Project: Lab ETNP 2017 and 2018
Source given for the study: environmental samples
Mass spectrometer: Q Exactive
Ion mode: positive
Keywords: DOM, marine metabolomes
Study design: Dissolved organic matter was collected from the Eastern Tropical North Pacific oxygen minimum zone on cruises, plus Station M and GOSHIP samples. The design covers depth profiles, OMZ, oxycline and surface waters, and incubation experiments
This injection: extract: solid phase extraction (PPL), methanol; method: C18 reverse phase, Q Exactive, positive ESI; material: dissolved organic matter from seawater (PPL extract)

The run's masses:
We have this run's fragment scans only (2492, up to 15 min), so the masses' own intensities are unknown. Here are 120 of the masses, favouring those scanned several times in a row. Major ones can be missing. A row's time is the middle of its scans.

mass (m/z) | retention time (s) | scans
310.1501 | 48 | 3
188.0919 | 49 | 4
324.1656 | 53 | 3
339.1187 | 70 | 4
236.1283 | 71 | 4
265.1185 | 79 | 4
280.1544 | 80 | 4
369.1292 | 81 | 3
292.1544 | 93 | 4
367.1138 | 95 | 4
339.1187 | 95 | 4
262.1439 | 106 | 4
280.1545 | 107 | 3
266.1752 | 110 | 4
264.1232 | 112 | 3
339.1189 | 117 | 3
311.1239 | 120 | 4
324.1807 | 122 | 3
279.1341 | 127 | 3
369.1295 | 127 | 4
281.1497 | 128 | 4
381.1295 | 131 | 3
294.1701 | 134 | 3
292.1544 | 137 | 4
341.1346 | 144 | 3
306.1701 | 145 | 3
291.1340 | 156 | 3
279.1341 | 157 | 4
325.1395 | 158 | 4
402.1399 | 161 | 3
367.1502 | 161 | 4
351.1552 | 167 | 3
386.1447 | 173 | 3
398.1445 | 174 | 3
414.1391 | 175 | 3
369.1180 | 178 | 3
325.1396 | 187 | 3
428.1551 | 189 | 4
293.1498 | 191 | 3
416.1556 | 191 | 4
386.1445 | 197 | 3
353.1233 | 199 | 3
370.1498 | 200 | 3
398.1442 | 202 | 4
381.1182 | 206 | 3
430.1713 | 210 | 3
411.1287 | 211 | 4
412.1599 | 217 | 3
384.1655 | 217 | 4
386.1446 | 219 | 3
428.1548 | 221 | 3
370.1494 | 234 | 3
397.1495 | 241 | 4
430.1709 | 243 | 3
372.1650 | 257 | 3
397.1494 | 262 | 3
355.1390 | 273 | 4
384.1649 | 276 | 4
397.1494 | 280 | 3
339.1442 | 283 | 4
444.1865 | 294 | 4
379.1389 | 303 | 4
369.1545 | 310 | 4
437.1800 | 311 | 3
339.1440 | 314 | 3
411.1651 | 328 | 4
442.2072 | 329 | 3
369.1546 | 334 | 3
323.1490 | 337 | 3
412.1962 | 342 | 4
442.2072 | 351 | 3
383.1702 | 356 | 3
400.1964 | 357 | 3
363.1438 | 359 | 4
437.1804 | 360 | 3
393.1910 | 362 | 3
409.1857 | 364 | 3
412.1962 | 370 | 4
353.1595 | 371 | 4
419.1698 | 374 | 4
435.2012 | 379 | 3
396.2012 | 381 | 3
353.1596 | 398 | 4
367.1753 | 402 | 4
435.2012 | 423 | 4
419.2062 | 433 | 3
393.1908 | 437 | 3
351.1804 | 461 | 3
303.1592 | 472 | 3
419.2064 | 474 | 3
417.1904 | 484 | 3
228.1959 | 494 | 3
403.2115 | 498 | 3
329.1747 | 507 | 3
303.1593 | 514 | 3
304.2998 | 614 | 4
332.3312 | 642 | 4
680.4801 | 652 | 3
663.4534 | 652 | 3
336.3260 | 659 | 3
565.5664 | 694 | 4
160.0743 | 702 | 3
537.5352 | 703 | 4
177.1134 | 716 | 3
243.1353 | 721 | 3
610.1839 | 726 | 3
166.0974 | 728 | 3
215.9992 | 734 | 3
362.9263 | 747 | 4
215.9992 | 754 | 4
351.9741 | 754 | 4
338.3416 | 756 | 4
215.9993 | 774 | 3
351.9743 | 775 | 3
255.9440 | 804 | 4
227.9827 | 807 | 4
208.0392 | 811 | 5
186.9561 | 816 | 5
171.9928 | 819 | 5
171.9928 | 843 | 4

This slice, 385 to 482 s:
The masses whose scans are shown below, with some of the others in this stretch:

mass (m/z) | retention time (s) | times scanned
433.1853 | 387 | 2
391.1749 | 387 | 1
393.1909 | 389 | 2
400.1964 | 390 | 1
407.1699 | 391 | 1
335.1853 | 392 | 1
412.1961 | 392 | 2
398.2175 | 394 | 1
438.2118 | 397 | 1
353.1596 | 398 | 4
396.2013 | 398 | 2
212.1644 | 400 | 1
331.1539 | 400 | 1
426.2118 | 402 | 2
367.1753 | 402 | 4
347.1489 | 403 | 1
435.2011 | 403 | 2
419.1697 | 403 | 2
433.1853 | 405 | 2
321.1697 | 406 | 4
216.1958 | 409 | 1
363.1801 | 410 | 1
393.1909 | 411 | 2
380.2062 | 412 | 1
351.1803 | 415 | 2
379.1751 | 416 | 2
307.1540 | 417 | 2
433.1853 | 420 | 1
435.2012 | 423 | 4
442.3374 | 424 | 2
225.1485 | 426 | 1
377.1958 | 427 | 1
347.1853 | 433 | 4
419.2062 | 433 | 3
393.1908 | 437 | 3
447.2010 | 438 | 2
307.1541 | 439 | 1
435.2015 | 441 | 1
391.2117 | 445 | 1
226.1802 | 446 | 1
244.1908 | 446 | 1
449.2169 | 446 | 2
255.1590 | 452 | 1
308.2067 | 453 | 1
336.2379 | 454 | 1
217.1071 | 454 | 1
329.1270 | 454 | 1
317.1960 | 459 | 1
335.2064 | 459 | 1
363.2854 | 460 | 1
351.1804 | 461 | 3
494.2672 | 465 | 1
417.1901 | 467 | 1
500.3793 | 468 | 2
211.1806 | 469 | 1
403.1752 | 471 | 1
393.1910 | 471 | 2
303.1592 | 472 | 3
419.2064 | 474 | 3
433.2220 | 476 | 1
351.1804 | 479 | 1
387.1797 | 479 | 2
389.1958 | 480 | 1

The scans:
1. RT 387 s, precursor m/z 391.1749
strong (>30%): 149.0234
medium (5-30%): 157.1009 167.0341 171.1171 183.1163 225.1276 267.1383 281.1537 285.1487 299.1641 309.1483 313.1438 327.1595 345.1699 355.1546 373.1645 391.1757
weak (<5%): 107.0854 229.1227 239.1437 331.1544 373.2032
Composition C21H27O7+; not identified further. Estimated probability 1.00.
Fragment ions:
- 107.0854: C8H11+
- 149.0234: C8H5O3+
- 157.1009: C12H13+
- 167.0341: C8H7O4+
- 171.1171: C13H15+
- 183.1163: C14H15+
- 225.1276: C16H17O+
- 229.1227: C15H17O2+
- 239.1437: C17H19O+
- 267.1383: C18H19O2+
- 281.1537: C19H21O2+
- 285.1487: C18H21O3+
- 299.1641: C19H23O3+ (C2H4O4 lost)
- 309.1483: C20H21O3+
- 313.1438: C19H21O4+ (C2H6O3 lost)
- 327.1595: C20H23O4+ (CH2O2 + H2O lost)
- 331.1544: C19H23O5+ (C2H4O2 lost)
- 345.1699: C20H25O5+ (CH2O2 lost)
- 355.1546: C21H23O5+ (2 H2O lost)
- 373.1645: C21H25O6+ (H2O lost)
- 391.1757: C21H27O7+ (precursor)

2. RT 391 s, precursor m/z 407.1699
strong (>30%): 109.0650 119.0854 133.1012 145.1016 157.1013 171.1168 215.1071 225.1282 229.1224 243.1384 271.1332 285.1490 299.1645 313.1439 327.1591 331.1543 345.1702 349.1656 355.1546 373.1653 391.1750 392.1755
Best ion formula, uncertain: C21H27O8+. Estimated probability 0.76.
Fragment ions:
- 109.0650: C7H9O+
- 119.0854: C9H11+
- 133.1012: C10H13+
- 145.1016: C11H13+
- 157.1013: C12H13+
- 171.1168: C13H15+
- 215.1071: C14H15O2+
- 225.1282: C16H17O+
- 229.1224: C15H17O2+
- 243.1384: C16H19O2+
- 271.1332: C17H19O3+
- 285.1490: C18H21O3+
- 299.1645: C19H23O3+
- 313.1439: C19H21O4+ (C2H6O4 lost)
- 327.1591: C20H23O4+ (CH4O4 lost)
- 331.1543: C19H23O5+ (C2H4O3 lost)
- 345.1702: C20H25O5+ (CH2O3 lost)
- 349.1656: C19H25O6+ (C2H2O2 lost)

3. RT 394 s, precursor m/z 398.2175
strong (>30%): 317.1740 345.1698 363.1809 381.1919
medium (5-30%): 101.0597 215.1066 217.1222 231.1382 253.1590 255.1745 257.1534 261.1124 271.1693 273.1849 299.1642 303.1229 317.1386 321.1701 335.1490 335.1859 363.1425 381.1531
Ion C20H32NO7+, likely [M+NH4]+ of C20H28O7; structure open. Estimated probability 0.99.
Fragment ions:
- 101.0597: C5H9O2+
- 215.1066: C14H15O2+
- 217.1222: C14H17O2+
- 231.1382: C15H19O2+
- 253.1590: C18H21O+
- 255.1745: C18H23O+
- 257.1534: C17H21O2+
- 271.1693: C18H23O2+
- 273.1849: C18H25O2+
- 299.1642: C19H23O3+
- 303.1229: C17H19O5+
- 317.1386: C18H21O5+
- 317.1740: C19H25O4+
- 321.1701: C18H25O5+ (C2H7NO2 lost)
- 335.1490: C18H23O6+
- 335.1859: C19H27O5+ (CH5NO2 lost)
- 345.1698: C20H25O5+ (2 H2O + NH3 lost)
- 363.1809: C20H27O6+ (H2O + NH3 lost)
- 381.1919: C20H29O7+ (NH3 lost)

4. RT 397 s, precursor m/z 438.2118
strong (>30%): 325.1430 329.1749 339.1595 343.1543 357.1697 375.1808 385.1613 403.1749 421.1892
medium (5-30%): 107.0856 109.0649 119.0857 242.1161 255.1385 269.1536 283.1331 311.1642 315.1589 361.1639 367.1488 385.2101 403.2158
Composition C22H32NO8+; not identified further. Estimated probability 1.00.
Fragment ions:
- 107.0856: C8H11+
- 109.0649: C7H9O+
- 119.0857: C9H11+
- 255.1385: C17H19O2+
- 269.1536: C18H21O2+
- 311.1642: C20H23O3+
- 315.1589: C19H23O4+
- 325.1430: C20H21O4+
- 329.1749: C20H25O4+
- 339.1595: C21H23O4+
- 343.1543: C20H23O5+
- 357.1697: C21H25O5+
- 361.1639: C20H25O6+ (C2H7NO2 lost)
- 375.1808: C21H27O6+ (CH5NO2 lost)
- 385.2101: C19H31NO7+•
- 403.1749: C22H27O7+ (H2O + NH3 lost)

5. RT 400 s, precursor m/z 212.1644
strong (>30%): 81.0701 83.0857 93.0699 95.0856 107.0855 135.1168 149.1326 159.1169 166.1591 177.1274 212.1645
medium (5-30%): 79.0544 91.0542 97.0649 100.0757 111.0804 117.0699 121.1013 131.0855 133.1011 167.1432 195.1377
Ion C12H22NO2+, likely [M+H]+ of C12H21NO2; structure open. Estimated probability 0.79.
Fragment ions:
- 79.0544: C6H7+
- 81.0701: C6H9+
- 83.0857: C6H11+
- 91.0542: C7H7+
- 93.0699: C7H9+
- 95.0856: C7H11+
- 97.0649: C6H9O+
- 100.0757: C5H10NO+
- 107.0855: C8H11+
- 111.0804: C7H11O+
- 117.0699: C9H9+
- 121.1013: C9H13+ (C3H9NO2 lost)
- 131.0855: C10H11+
- 133.1011: C10H13+
- 135.1168: C10H15+ (C2H7NO2 lost)
- 149.1326: C11H17+ (CH5NO2 lost)
- 159.1169: C12H15+ (2 H2O + NH3 lost)
- 166.1591: C11H20N+ (CH2O2 lost)
- 167.1432: C11H19O+ (CH3NO lost)
- 177.1274: C12H17O+ (H2O + NH3 lost)
- 195.1377: C12H19O2+ (NH3 lost)
- 212.1645: C12H22NO2+ (precursor)

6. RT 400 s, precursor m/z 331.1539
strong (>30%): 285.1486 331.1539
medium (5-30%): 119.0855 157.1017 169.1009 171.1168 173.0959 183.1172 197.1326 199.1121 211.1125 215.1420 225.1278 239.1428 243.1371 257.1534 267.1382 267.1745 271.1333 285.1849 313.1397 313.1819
Composition C19H23O5+; not identified further. Estimated probability 1.00.
Fragment ions:
- 119.0855: C9H11+
- 157.1017: C12H13+
- 169.1009: C13H13+
- 171.1168: C13H15+
- 173.0959: C12H13O+
- 183.1172: C14H15+
- 197.1326: C15H17+
- 199.1121: C14H15O+
- 211.1125: C15H15O+
- 225.1278: C16H17O+
- 239.1428: C17H19O+ (C2H4O4 lost)
- 243.1371: C16H19O2+ (C3H4O3 lost)
- 257.1534: C17H21O2+ (C2H2O3 lost)
- 267.1382: C18H19O2+ (CH2O2 + H2O lost)
- 271.1333: C17H19O3+ (C2H4O2 lost)
- 285.1486: C18H21O3+ (CH2O2 lost)
- 331.1539: C19H23O5+ (precursor)

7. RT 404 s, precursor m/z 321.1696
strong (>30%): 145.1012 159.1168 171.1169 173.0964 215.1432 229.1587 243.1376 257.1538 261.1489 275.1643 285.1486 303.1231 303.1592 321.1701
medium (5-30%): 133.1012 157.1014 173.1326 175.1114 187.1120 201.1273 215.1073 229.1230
Composition C18H25O5+; not identified further. Estimated probability 1.00.
Fragment ions:
- 133.1012: C10H13+
- 145.1012: C11H13+
- 157.1014: C12H13+
- 159.1168: C12H15+
- 171.1169: C13H15+
- 173.0964: C12H13O+
- 173.1326: C13H17+
- 175.1114: C12H15O+
- 187.1120: C13H15O+
- 201.1273: C14H17O+
- 215.1073: C14H15O2+
- 215.1432: C15H19O+
- 229.1230: C15H17O2+ (C3H8O3 lost)
- 229.1587: C16H21O+ (C2H4O4 lost)
- 243.1376: C16H19O2+ (C2H6O3 lost)
- 257.1538: C17H21O2+ (CH2O2 + H2O lost)
- 261.1489: C16H21O3+ (C2H4O2 lost)
- 275.1643: C17H23O3+ (CH2O2 lost)
- 285.1486: C18H21O3+ (2 H2O lost)
- 303.1592: C18H23O4+ (H2O lost)
- 321.1701: C18H25O5+ (precursor)

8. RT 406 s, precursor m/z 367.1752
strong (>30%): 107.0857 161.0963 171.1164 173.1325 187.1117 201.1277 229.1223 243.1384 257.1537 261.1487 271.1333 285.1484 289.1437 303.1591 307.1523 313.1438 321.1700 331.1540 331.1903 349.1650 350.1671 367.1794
Ion C19H27O7+, likely [M+H]+ of C19H26O7; structure open. Estimated probability 0.97.
Fragment ions:
- 107.0857: C8H11+
- 161.0963: C11H13O+
- 171.1164: C13H15+
- 173.1325: C13H17+
- 187.1117: C13H15O+
- 201.1277: C14H17O+
- 229.1223: C15H17O2+
- 243.1384: C16H19O2+
- 257.1537: C17H21O2+
- 261.1487: C16H21O3+
- 271.1333: C17H19O3+
- 285.1484: C18H21O3+
- 289.1437: C17H21O4+ (C2H6O3 lost)
- 303.1591: C18H23O4+ (CH2O2 + H2O lost)
- 313.1438: C19H21O4+ (3 H2O lost)
- 321.1700: C18H25O5+ (CH2O2 lost)
- 331.1540: C19H23O5+ (2 H2O lost)
- 349.1650: C19H25O6+ (H2O lost)
- 367.1794: C19H27O7+ (precursor)

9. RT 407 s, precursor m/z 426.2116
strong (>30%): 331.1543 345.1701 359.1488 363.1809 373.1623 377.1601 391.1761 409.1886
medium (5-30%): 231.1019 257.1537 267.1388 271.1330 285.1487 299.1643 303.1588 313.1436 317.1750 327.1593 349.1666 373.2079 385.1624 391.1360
Ion C21H32NO8+, likely [M+NH4]+ of C21H28O8; structure open. Estimated probability 0.95.
Fragment ions:
- 231.1019: C14H15O3+
- 257.1537: C17H21O2+
- 267.1388: C18H19O2+
- 285.1487: C18H21O3+
- 299.1643: C19H23O3+
- 303.1588: C18H23O4+
- 313.1436: C19H21O4+
- 317.1750: C19H25O4+
- 327.1593: C20H23O4+
- 331.1543: C19H23O5+
- 345.1701: C20H25O5+
- 359.1488: C20H23O6+
- 363.1809: C20H27O6+ (CH5NO2 lost)
- 377.1601: C20H25O7+
- 391.1761: C21H27O7+ (H2O + NH3 lost)

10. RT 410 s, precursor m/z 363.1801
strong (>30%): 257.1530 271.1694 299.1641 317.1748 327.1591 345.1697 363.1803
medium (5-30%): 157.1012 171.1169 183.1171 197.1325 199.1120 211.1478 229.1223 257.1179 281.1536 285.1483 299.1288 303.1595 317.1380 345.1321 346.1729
Composition C20H27O6+; not identified further. Estimated probability 1.00.
Fragment ions:
- 157.1012: C12H13+
- 171.1169: C13H15+
- 183.1171: C14H15+
- 197.1325: C15H17+
- 199.1120: C14H15O+
- 211.1478: C16H19+
- 229.1223: C15H17O2+
- 257.1179: C16H17O3+
- 257.1530: C17H21O2+
- 271.1694: C18H23O2+ (C2H4O4 lost)
- 281.1536: C19H21O2+
- 285.1483: C18H21O3+ (C2H6O3 lost)
- 299.1288: C18H19O4+
- 299.1641: C19H23O3+ (CH2O2 + H2O lost)
- 303.1595: C18H23O4+ (C2H4O2 lost)
- 317.1380: C18H21O5+ (C2H6O lost)
- 317.1748: C19H25O4+ (CH2O2 lost)
- 327.1591: C20H23O4+ (2 H2O lost)
- 345.1697: C20H25O5+ (H2O lost)
- 363.1803: C20H27O6+ (precursor)

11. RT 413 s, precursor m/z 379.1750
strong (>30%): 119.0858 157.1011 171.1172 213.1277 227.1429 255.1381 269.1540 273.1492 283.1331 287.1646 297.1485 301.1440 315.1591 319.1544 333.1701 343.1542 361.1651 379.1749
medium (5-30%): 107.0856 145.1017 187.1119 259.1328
Ion C20H27O7+, likely [M+H]+ of C20H26O7; structure open. Estimated probability 0.92.
Fragment ions:
- 107.0856: C8H11+
- 119.0858: C9H11+
- 145.1017: C11H13+
- 157.1011: C12H13+
- 171.1172: C13H15+
- 187.1119: C13H15O+
- 213.1277: C15H17O+
- 227.1429: C16H19O+
- 255.1381: C17H19O2+
- 259.1328: C16H19O3+
- 269.1540: C18H21O2+
- 273.1492: C17H21O3+
- 283.1331: C18H19O3+
- 287.1646: C18H23O3+ (C2H4O4 lost)
- 297.1485: C19H21O3+
- 301.1440: C18H21O4+ (C2H6O3 lost)
- 315.1591: C19H23O4+ (CH2O2 + H2O lost)
- 319.1544: C18H23O5+ (C2H4O2 lost)
- 333.1701: C19H25O5+ (CH2O2 lost)
- 343.1542: C20H23O5+ (2 H2O lost)
- 361.1651: C20H25O6+ (H2O lost)
- 379.1749: C20H27O7+ (precursor)

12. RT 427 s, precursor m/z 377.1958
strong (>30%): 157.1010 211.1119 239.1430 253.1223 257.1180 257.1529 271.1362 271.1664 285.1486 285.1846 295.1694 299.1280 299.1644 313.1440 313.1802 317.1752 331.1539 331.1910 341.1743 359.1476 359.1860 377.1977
Ion C21H29O6+, likely [M+H]+ of C21H28O6; structure open. Estimated probability 0.94.
Fragment ions:
- 157.1010: C12H13+
- 211.1119: C15H15O+
- 239.1430: C17H19O+
- 257.1180: C16H17O3+
- 257.1529: C17H21O2+
- 285.1486: C18H21O3+ (C3H8O3 lost)
- 285.1846: C19H25O2+ (C2H4O4 lost)
- 295.1694: C20H23O2+
- 299.1280: C18H19O4+
- 299.1644: C19H23O3+ (C2H6O3 lost)
- 313.1440: C19H21O4+
- 313.1802: C20H25O3+ (CH2O2 + H2O lost)
- 317.1752: C19H25O4+ (C2H4O2 lost)
- 331.1539: C19H23O5+ (C2H6O lost)
- 331.1910: C20H27O4+ (CH2O2 lost)
- 341.1743: C21H25O4+ (2 H2O lost)
- 359.1860: C21H27O5+ (H2O lost)
- 377.1977: C21H29O6+ (precursor)

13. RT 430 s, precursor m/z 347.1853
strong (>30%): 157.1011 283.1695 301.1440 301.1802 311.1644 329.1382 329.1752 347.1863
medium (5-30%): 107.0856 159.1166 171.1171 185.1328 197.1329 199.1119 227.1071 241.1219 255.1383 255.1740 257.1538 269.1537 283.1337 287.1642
Composition C20H27O5+; not identified further. Estimated probability 1.00.
Fragment ions:
- 107.0856: C8H11+
- 157.1011: C12H13+
- 159.1166: C12H15+
- 171.1171: C13H15+
- 185.1328: C14H17+
- 197.1329: C15H17+
- 199.1119: C14H15O+
- 227.1071: C15H15O2+
- 241.1219: C16H17O2+
- 255.1383: C17H19O2+ (C3H8O3 lost)
- 255.1740: C18H23O+ (C2H4O4 lost)
- 257.1538: C17H21O2+ (C3H6O3 lost)
- 269.1537: C18H21O2+ (C2H6O3 lost)
- 283.1337: C18H19O3+
- 283.1695: C19H23O2+ (CH2O2 + H2O lost)
- 287.1642: C18H23O3+ (C2H4O2 lost)
- 301.1440: C18H21O4+ (C2H6O lost)
- 301.1802: C19H25O3+ (CH2O2 lost)
- 311.1644: C20H23O3+ (2 H2O lost)
- 329.1752: C20H25O4+ (H2O lost)
- 347.1863: C20H27O5+ (precursor)

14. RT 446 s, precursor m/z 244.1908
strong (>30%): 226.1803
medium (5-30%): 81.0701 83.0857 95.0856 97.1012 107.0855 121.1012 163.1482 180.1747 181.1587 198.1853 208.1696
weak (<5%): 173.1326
Ion C13H26NO3+, likely [M+H]+ of C13H25NO3; structure open. Estimated probability 0.99. Class: Fatty Acyls.
Possible structures for C13H25NO3 [M+H]+ (probability):
- 13-amino-13-oxotridecanoic acid, NC(=O)CCCCCCCCCCCC(=O)O (in silico), p=21%
- not listed, p=79%
Fragment ions:
- 81.0701: C6H9+
- 83.0857: C6H11+
- 95.0856: C7H11+
- 97.1012: C7H13+
- 107.0855: C8H11+
- 121.1012: C9H13+
- 163.1482: C12H19+
- 173.1326: C13H17+
- 180.1747: C12H22N+ (CH2O2 + H2O lost)
- 181.1587: C12H21O+ (CH5NO2 lost)
- 198.1853: C12H24NO+ (CH2O2 lost)
- 208.1696: C13H22NO+ (2 H2O lost)
- 226.1803: C13H24NO2+ (H2O lost)

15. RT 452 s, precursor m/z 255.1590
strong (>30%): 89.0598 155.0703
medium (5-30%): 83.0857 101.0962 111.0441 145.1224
Best ion formula, uncertain: C14H23O4+. Estimated probability 0.61.
Fragment ions:
- 83.0857: C6H11+
- 101.0962: C6H13O+
- 111.0441: C6H7O2+
- 145.1224: C8H17O2+
- 155.0703: C8H11O3+

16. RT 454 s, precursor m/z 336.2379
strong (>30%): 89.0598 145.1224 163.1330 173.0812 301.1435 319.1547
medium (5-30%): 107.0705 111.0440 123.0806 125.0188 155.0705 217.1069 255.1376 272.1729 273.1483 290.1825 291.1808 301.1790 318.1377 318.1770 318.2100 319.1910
[M+NH4]+ of C16H30O6; a weak lead is 6-[2-(2-hexoxyethoxy)ethoxy]-6-oxohexanoic acid, CCCCCCOCCOCCOC(=O)CCCCC(=O)O or something close to it. Estimated probability 0.51.
Fragment ions:
- 89.0598: C4H9O2+
- 107.0705: C4H11O3+
- 111.0440: C6H7O2+
- 123.0806: C8H11O+
- 145.1224: C8H17O2+
- 155.0705: C8H11O3+
- 163.1330: C8H19O3+
- 173.0812: C8H13O4+
- 291.1808: C14H27O6+ (C2H7N lost)

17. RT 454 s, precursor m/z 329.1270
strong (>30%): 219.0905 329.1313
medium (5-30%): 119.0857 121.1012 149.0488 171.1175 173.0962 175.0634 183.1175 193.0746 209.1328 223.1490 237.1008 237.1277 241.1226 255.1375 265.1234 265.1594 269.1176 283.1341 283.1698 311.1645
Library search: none. No formula scored well. By mass alone: 121.1012 C9H13+, 119.0857 C9H11+.

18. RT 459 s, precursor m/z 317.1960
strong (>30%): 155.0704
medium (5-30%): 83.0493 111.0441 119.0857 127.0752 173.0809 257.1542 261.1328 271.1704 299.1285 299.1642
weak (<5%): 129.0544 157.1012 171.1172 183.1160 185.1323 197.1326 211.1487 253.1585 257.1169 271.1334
Ion C16H29O6+, likely [M+H]+ of C16H28O6; structure open. Estimated probability 0.85.
Fragment ions:
- 83.0493: C5H7O+
- 111.0441: C6H7O2+
- 119.0857: C9H11+
- 127.0752: C7H11O2+
- 129.0544: C6H9O3+
- 155.0704: C8H11O3+
- 157.1012: C12H13+
- 171.1172: C13H15+
- 173.0809: C8H13O4+
- 183.1160: C14H15+
- 185.1323: C14H17+
- 197.1326: C15H17+
- 261.1328: C12H21O6+ (C4H8 lost)

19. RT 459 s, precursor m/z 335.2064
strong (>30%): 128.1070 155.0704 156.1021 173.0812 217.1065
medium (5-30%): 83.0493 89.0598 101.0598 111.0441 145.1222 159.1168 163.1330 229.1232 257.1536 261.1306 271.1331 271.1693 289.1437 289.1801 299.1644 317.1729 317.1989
[M+H]+ of C16H30O7; a weak lead is 6-[2-[2-(2-butoxyethoxy)ethoxy]ethoxy]-6-oxohexanoic acid, CCCCOCCOCCOCCOC(=O)CCCCC(=O)O or something close to it. Estimated probability 0.52.
Possible structures for C16H30O7 [M+H]+ (probability):
- 6-[2-[2-(2-butoxyethoxy)ethoxy]ethoxy]-6-oxohexanoic acid, CCCCOCCOCCOCCOC(=O)CCCCC(=O)O, p=19%
- not listed, p=81%
Fragment ions:
- 83.0493: C5H7O+
- 89.0598: C4H9O2+
- 101.0598: C5H9O2+
- 111.0441: C6H7O2+
- 145.1222: C8H17O2+
- 155.0704: C8H11O3+
- 159.1168: C12H15+
- 163.1330: C8H19O3+
- 173.0812: C8H13O4+
- 217.1065: C10H17O5+

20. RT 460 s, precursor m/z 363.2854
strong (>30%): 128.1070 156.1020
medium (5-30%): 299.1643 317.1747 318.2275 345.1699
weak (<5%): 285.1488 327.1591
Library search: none. Ranked ion formulas (unconfirmed): C18H39N2O5+, score 0.49. By mass alone: 156.1020 C8H14NO2+, 128.1070 C7H14NO+.

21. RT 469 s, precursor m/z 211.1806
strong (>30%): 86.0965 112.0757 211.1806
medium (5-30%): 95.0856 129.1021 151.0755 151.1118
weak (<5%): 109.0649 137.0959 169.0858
[M+H]+ of C12H22N2O; a weak lead is N-cyclohexylpiperidine-1-carboxamide, O=C(NC1CCCCC1)N1CCCCC1 or something close to it. Estimated probability 0.51.
Possible structures for C12H22N2O [M+H]+ (probability):
- N-cyclohexylpiperidine-1-carboxamide, O=C(NC1CCCCC1)N1CCCCC1, p=27%
- not listed, p=73%
Fragment ions:
- 86.0965: C5H12N+
- 95.0856: C7H11+
- 109.0649: C7H9O+
- 112.0757: C6H10NO+ (C6H13N lost)
- 129.1021: C6H13N2O+ (C6H10 lost)
- 137.0959: C9H13O+ (C3H10N2 lost)
- 151.1118: C10H15O+ (C2H8N2 lost)
- 211.1806: C12H23N2O+ (precursor)

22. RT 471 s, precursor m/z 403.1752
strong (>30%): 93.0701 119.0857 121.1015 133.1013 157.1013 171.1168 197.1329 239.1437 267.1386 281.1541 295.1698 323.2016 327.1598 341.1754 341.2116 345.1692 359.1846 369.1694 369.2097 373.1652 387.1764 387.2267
Reads as metal adduct ion. Estimated probability 0.54.

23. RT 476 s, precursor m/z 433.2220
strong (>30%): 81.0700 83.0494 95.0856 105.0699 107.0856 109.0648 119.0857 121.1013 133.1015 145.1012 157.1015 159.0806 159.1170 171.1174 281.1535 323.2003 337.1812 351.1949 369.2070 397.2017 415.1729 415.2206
Ion C24H33O7+, likely [M+H]+ of C24H32O7; structure open. Estimated probability 0.83.
Fragment ions:
- 81.0700: C6H9+
- 83.0494: C5H7O+
- 95.0856: C7H11+
- 105.0699: C8H9+
- 107.0856: C8H11+
- 109.0648: C7H9O+
- 119.0857: C9H11+
- 121.1013: C9H13+
- 133.1015: C10H13+
- 145.1012: C11H13+
- 157.1015: C12H13+
- 159.0806: C11H11O+
- 159.1170: C12H15+
- 171.1174: C13H15+
- 281.1535: C19H21O2+
- 323.2003: C22H27O2+
- 351.1949: C23H27O3+
- 369.2070: C23H29O4+ (CH2O2 + H2O lost)
- 397.2017: C24H29O5+ (2 H2O lost)

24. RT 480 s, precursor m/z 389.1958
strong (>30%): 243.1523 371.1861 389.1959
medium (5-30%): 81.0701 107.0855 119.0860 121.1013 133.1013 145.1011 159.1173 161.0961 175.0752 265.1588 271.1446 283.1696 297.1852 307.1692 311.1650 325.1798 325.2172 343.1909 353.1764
Composition C22H29O6+; not identified further. Estimated probability 1.00.
Fragment ions:
- 81.0701: C6H9+
- 107.0855: C8H11+
- 119.0860: C9H11+
- 121.1013: C9H13+
- 133.1013: C10H13+
- 145.1011: C11H13+
- 159.1173: C12H15+
- 161.0961: C11H13O+
- 175.0752: C11H11O2+
- 265.1588: C19H21O+
- 283.1696: C19H23O2+
- 297.1852: C20H25O2+ (C2H4O4 lost)
- 307.1692: C21H23O2+
- 311.1650: C20H23O3+ (C2H6O3 lost)
- 325.1798: C21H25O3+ (CH2O2 + H2O lost)
- 343.1909: C21H27O4+ (CH2O2 lost)
- 371.1861: C22H27O5+ (H2O lost)
- 389.1959: C22H29O6+ (precursor)

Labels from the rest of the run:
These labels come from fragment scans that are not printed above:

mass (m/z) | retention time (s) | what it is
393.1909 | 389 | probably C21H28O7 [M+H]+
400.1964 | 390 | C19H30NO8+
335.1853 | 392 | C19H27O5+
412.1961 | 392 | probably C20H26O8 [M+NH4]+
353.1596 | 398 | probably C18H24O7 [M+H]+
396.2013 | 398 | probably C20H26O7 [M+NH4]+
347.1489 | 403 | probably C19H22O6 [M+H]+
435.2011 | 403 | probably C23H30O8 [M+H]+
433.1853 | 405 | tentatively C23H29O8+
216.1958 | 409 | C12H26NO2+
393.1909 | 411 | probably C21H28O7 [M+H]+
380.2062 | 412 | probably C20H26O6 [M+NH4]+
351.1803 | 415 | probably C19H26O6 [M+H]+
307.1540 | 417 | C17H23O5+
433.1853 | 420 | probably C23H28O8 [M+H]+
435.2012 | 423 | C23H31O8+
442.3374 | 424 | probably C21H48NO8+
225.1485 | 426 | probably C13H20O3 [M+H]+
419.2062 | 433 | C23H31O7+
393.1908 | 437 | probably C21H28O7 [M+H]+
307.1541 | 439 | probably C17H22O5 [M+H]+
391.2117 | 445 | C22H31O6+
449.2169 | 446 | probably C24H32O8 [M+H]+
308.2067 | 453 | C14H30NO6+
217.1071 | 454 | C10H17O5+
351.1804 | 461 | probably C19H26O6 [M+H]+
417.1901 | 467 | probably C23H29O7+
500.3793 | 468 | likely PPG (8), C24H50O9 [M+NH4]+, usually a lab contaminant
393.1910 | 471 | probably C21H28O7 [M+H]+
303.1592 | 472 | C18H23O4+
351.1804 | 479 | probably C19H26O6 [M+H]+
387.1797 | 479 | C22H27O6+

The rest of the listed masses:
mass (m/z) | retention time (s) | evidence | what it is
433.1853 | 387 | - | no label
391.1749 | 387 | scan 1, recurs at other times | C21H27O7+ (perhaps background, or a peak's tail)
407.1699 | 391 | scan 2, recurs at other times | tentatively C21H27O8+ (perhaps background, or a peak's tail)
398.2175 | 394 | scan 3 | probably C20H28O7 [M+NH4]+
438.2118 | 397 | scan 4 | C22H32NO8+
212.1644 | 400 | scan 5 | probably C12H21NO2 [M+H]+
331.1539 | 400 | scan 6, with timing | probably [M+H-2H2O]+ of the molecule that gives 367.1753 (C19H26O7)
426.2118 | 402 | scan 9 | probably C21H28O8 [M+NH4]+
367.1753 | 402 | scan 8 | probably C19H26O7 [M+H]+
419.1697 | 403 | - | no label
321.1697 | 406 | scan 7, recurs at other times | C18H25O5+ (perhaps background, or a peak's tail)
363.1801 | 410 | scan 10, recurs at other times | C20H27O6+ (perhaps background, or a peak's tail)
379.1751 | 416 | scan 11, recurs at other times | probably C20H26O7 [M+H]+ (perhaps background, or a peak's tail)
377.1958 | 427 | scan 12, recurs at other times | probably C21H28O6 [M+H]+ (perhaps background, or a peak's tail)
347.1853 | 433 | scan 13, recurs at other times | C20H27O5+ (perhaps background, or a peak's tail)
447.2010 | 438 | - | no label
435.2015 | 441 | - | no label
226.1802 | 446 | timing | probably [M+H-H2O]+ of the molecule that gives 244.1908 (C13H25NO3)
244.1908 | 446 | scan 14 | probably C13H25NO3 [M+H]+
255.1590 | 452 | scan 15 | tentatively C14H23O4+
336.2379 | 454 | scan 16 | tentatively 6-[2-(2-hexoxyethoxy)ethoxy]-6-oxohexanoic acid or an isomer, C16H30O6 [M+NH4]+, usually a lab contaminant
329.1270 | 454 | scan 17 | no label
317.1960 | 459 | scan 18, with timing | probably [M+H-H2O]+ of the molecule that gives 335.2064 (C16H30O7), usually a lab contaminant
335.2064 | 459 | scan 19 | tentatively 6-[2-[2-(2-butoxyethoxy)ethoxy]ethoxy]-6-oxohexanoic acid or an isomer, C16H30O7 [M+H]+, usually a lab contaminant
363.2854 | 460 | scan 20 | no label
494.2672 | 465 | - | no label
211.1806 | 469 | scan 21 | tentatively N-cyclohexylpiperidine-1-carboxamide or an isomer, C12H22N2O [M+H]+, usually a lab contaminant
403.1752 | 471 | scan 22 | probably a metal adduct ion
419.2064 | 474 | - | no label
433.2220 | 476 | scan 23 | probably C24H32O7 [M+H]+
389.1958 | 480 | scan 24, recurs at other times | C22H29O6+ (perhaps background, or a peak's tail)

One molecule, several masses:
- At 402 s, 2 masses probably come from one molecule, C19H26O7: 367.1753 [M+H]+ and 331.1539 [M+H-2H2O]+.
- At 446 s, 2 masses probably come from one molecule, C13H25NO3: 244.1908 [M+H]+ and 226.1802 [M+H-H2O]+.
- At 459 s, 2 masses probably come from one molecule, tentatively 6-[2-[2-(2-butoxyethoxy)ethoxy]ethoxy]-6-oxohexanoic acid or an isomer (C16H30O7), usually a lab contaminant: 335.2064 [M+H]+ and 317.1960 [M+H-H2O]+.